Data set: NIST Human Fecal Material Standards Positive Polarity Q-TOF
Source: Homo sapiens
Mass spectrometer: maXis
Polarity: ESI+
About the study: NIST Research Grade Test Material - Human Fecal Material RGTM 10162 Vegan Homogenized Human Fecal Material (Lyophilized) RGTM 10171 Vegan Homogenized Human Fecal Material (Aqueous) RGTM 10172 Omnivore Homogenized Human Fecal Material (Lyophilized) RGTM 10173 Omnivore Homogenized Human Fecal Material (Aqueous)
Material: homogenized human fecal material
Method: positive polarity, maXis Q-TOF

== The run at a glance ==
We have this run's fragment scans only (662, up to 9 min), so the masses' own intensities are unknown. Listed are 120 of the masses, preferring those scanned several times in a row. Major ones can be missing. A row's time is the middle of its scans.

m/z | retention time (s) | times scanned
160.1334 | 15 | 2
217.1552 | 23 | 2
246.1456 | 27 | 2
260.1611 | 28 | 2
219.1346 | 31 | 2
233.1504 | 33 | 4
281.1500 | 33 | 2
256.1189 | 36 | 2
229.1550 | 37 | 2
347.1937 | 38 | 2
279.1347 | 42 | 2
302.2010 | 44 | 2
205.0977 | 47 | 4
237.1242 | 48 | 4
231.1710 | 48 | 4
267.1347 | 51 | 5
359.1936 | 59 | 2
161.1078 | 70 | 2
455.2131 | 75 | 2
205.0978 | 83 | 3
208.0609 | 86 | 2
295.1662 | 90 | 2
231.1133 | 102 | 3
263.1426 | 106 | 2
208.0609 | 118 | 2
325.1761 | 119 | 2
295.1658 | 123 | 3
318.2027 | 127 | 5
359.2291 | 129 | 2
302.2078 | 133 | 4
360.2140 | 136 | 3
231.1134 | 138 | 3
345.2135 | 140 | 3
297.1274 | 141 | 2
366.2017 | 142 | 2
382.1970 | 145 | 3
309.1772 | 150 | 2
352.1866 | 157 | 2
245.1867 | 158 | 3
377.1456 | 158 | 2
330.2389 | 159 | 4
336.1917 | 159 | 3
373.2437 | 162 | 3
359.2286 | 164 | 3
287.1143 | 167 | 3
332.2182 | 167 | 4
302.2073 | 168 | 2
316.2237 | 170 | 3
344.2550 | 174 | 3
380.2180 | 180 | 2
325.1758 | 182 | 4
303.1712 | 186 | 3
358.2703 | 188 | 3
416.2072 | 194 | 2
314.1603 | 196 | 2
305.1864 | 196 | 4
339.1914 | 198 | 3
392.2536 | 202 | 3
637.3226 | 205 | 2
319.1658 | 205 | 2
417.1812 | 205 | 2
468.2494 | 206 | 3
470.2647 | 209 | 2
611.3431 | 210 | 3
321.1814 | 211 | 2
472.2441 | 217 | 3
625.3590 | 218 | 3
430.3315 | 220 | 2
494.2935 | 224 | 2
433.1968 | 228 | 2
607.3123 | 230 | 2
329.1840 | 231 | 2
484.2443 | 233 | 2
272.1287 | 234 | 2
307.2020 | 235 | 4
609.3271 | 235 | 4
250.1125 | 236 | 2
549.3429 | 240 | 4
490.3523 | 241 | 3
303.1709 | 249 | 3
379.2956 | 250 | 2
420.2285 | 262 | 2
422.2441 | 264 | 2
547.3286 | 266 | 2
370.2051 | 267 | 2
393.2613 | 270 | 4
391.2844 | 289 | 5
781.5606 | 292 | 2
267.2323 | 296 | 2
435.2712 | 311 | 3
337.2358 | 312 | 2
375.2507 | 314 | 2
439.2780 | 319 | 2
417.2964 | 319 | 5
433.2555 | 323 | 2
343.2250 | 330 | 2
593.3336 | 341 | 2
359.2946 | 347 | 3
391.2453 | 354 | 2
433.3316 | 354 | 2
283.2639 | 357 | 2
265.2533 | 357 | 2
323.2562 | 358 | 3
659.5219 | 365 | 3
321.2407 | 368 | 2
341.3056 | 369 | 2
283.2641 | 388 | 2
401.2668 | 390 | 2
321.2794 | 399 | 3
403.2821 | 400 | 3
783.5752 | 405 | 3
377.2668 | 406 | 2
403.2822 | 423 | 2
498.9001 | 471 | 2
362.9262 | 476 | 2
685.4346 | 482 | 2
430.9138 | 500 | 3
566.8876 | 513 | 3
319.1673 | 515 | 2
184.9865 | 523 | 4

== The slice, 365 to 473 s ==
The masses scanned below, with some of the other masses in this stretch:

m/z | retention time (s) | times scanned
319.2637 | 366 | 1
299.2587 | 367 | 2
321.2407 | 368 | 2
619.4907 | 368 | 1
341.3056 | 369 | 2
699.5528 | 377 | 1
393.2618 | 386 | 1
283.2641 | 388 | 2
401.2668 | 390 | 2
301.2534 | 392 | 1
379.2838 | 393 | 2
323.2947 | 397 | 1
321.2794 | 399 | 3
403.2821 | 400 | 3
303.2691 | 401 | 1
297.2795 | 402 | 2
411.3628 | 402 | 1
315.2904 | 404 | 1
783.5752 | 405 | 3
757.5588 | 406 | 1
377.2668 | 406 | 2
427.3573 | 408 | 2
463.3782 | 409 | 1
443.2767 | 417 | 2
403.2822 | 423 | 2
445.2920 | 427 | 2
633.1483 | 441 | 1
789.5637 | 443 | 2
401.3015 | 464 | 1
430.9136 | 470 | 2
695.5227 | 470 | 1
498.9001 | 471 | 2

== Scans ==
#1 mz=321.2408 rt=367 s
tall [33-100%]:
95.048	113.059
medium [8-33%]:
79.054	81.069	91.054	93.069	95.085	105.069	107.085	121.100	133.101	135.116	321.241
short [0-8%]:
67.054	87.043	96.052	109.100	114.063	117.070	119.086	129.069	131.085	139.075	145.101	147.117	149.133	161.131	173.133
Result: [M+Na]+ of C18H34O3; best candidate, uncertain: 10-Oxooctadecanoic acid, CCCCCCCCC(=O)CCCCCCCCC(=O)O. Likely class: Fatty Acyls. This ion alone may not settle the call.

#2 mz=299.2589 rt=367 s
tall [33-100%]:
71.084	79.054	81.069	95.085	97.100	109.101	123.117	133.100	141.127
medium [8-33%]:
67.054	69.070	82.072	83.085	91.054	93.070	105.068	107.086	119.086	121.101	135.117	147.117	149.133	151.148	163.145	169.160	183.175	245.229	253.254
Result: Comes out with scan 1, and the two masses fit one molecule, C18H34O3, as [M+Na]+ there and [M+H]+ here. Assigned ions: 141.127 C9H17O+, 95.085 C7H11+, 81.069 C6H9+. [M+H]+ of C18H34O3; best candidate, uncertain: 10-Oxooctadecanoic acid, CCCCCCCCC(=O)CCCCCCCCC(=O)O. Likely class: Fatty Acyls.
Possible structures for C18H34O3 [M+H]+ (probability):
0.65 10-Oxooctadecanoic acid, CCCCCCCCC(=O)CCCCCCCCC(=O)O
0.35 other

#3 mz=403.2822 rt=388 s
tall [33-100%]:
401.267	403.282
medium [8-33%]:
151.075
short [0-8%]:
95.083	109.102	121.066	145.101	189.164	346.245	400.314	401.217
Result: Ion formula probably C23H40NaO4+. This scan alone may not settle the call.

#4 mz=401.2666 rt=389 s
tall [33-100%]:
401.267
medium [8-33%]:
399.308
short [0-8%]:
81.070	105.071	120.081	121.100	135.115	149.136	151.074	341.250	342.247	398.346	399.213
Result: By mass alone: 121.100 C9H13+, 105.071 C8H9+, 81.070 C6H9+.

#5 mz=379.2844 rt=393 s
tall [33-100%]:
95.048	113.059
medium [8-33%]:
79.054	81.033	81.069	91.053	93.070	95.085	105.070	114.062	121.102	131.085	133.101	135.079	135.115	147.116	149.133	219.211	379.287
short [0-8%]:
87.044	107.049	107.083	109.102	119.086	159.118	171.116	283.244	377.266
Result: Likely formula C23H38O4 ([M+H]+, ion C23H39O4+).
Possible structures for C23H38O4 [M+H]+ (probability):
0.49 Persenone A, CCCCCC=CCC=CCCCCCC=CC(=O)CC(O)COC(C)=O
0.51 other

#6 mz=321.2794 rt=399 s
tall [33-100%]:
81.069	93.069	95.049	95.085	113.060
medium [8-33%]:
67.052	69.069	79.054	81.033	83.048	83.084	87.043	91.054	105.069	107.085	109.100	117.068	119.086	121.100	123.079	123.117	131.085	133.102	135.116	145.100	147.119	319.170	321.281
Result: Assigned ions: 133.102 C10H13+, 113.060 C6H9O2+, 109.100 C8H13+, 95.085 C7H11+, 95.049 C6H7O+, 81.069 C6H9+. Likely formula C21H36O2 ([M+H]+, ion C21H37O2+).

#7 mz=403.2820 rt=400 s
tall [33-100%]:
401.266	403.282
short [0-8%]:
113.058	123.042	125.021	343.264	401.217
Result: Assigned ions: 343.264 C23H35O2+, 125.021 C4H6NaO3+. Likely formula C23H40O4 ([M+Na]+, ion C23H40NaO4+).

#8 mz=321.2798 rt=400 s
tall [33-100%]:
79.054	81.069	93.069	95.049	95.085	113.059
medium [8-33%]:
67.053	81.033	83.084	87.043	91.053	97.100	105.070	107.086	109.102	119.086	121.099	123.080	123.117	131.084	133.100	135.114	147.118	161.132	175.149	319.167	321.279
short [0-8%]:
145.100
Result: Assigned product ions: 113.059 C6H9O2+, 95.085 C7H11+, 95.049 C6H7O+, 93.069 C7H9+, 81.069 C6H9+, 79.054 C6H7+. Likely formula C21H36O2 ([M+H]+, ion C21H37O2+).

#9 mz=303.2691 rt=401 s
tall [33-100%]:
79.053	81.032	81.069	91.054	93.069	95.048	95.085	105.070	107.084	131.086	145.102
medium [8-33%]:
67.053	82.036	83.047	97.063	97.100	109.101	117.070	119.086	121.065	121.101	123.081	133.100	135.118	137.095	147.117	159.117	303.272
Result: Appears at about the same time as scan 6, and together they fit one molecule, C21H36O2, as [M+H]+ there and [M+H-H2O]+ here. That would make the ion C21H35O+.
Possible structures for C21H34O [M+H]+ (probability):
0.11 2-[(8Z,11Z)-heptadeca-8,11-dienyl]furan, CCCCCC=CCC=CCCCCCCCc1ccco1
0.89 other

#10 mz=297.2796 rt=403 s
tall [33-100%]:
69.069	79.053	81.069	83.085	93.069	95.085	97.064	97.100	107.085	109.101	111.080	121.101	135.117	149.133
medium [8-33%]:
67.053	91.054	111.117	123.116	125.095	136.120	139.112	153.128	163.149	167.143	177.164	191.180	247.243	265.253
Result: Likely formula C19H36O2 ([M+H]+, ion C19H37O2+). Likely class: Fatty Acyls.

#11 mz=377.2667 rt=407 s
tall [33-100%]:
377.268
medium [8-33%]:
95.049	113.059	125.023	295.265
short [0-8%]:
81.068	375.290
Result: Fragment formulas: 113.059 C6H9O2+, 95.049 C6H7O+. Ion formula probably C21H38NaO4+.
Possible structures for C21H38O4 [M+Na]+ (probability):
0.13 CCCCCCC=CCCCCCCCC(=O)CC(O)COC(C)=O (in silico)
0.87 other

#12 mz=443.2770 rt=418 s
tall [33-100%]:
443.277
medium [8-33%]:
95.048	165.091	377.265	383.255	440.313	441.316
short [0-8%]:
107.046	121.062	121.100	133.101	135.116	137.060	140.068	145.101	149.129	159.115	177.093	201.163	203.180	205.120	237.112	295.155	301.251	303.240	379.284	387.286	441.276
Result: Ion formula probably C25H40NaO5+.
Possible structures for C25H40O5 [M+Na]+ (probability):
0.06 UNII-HU5FN3P28K, CC(=O)OC1CCC2(C)C(CCC3C2CCC2(C)C3CCC2(O)C(C)OC(C)=O)C1
0.04 C=CC(C)(O)CCC1(C)C(C)C(OC(C)=O)C(OC(C)=O)C2C(C)(C)C=CCC21C (in silico)
0.90 other

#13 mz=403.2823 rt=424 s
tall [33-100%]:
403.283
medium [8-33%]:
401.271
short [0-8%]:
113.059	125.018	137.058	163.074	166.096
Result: Assigned product ions: 163.074 C8H12NaO2+, 137.058 C6H10NaO2+, 113.059 C6H9O2+. Likely formula C23H40O4 ([M+Na]+, ion C23H40NaO4+).

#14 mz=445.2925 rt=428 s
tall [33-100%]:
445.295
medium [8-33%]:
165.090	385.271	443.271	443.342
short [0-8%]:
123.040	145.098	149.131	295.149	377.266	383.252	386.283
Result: Likely formula C25H42O5 ([M+Na]+, ion C25H42NaO5+). This scan alone may not settle the call.

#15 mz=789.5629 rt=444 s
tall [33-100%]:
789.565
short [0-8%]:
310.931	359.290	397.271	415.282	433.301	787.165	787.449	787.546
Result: Ion formula probably C48H78NaO7+.

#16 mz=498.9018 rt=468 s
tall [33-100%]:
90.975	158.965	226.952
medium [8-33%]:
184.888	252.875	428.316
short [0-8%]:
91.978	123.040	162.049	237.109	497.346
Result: Likely salt cluster ion.

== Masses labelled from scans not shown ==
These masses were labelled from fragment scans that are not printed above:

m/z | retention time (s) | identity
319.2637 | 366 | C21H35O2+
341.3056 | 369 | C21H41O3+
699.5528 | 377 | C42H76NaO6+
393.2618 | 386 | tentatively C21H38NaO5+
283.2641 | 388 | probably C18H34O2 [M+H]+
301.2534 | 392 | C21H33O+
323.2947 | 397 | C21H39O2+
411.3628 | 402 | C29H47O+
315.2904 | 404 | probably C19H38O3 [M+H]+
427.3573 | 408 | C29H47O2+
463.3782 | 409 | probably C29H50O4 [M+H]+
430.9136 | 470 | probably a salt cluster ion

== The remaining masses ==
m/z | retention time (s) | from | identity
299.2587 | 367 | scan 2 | tentatively 10-Oxooctadecanoic acid, C18H34O3 [M+H]+
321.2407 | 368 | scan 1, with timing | probably [M+Na]+ of the molecule that gives 299.2587 (tentatively 10-Oxooctadecanoic acid)
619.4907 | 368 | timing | probably [2M+Na]+ of the molecule that gives 299.2587 (tentatively 10-Oxooctadecanoic acid)
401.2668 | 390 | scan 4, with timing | probably [M+Na]+ of the molecule that gives 379.2838 (C23H38O4)
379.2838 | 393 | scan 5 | probably C23H38O4 [M+H]+
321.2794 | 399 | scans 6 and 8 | probably C21H36O2 [M+H]+
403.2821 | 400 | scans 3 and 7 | probably C23H40O4 [M+Na]+
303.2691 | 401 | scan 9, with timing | probably [M+H-H2O]+ of the molecule that gives 321.2794 (C21H36O2)
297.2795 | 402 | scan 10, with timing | probably [M+H-H2O]+ of the molecule that gives 315.2904 (C19H38O3)
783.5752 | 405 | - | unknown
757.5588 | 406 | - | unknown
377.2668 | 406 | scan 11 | tentatively C21H38NaO4+
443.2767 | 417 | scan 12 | tentatively C25H40NaO5+
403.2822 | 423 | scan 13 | probably C23H40O4 [M+Na]+
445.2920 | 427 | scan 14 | probably C25H42O5 [M+Na]+
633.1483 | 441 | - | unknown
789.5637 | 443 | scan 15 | tentatively C48H78NaO7+
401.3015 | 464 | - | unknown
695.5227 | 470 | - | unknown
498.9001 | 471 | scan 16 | probably a salt cluster ion

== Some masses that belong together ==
- At 367 s, 3 masses probably come from one molecule, tentatively 10-Oxooctadecanoic acid (C18H34O3): 299.2587 [M+H]+, 321.2407 [M+Na]+ and 619.4907 [2M+Na]+.
- At 393 s, 2 masses probably come from one molecule, C23H38O4: 379.2838 [M+H]+ and 401.2668 [M+Na]+.
- At 399 s, 2 masses probably come from one molecule, C21H36O2: 321.2794 [M+H]+ and 303.2691 [M+H-H2O]+.
- At 404 s, 2 masses probably come from one molecule, C19H38O3: 315.2904 [M+H]+ and 297.2795 [M+H-H2O]+.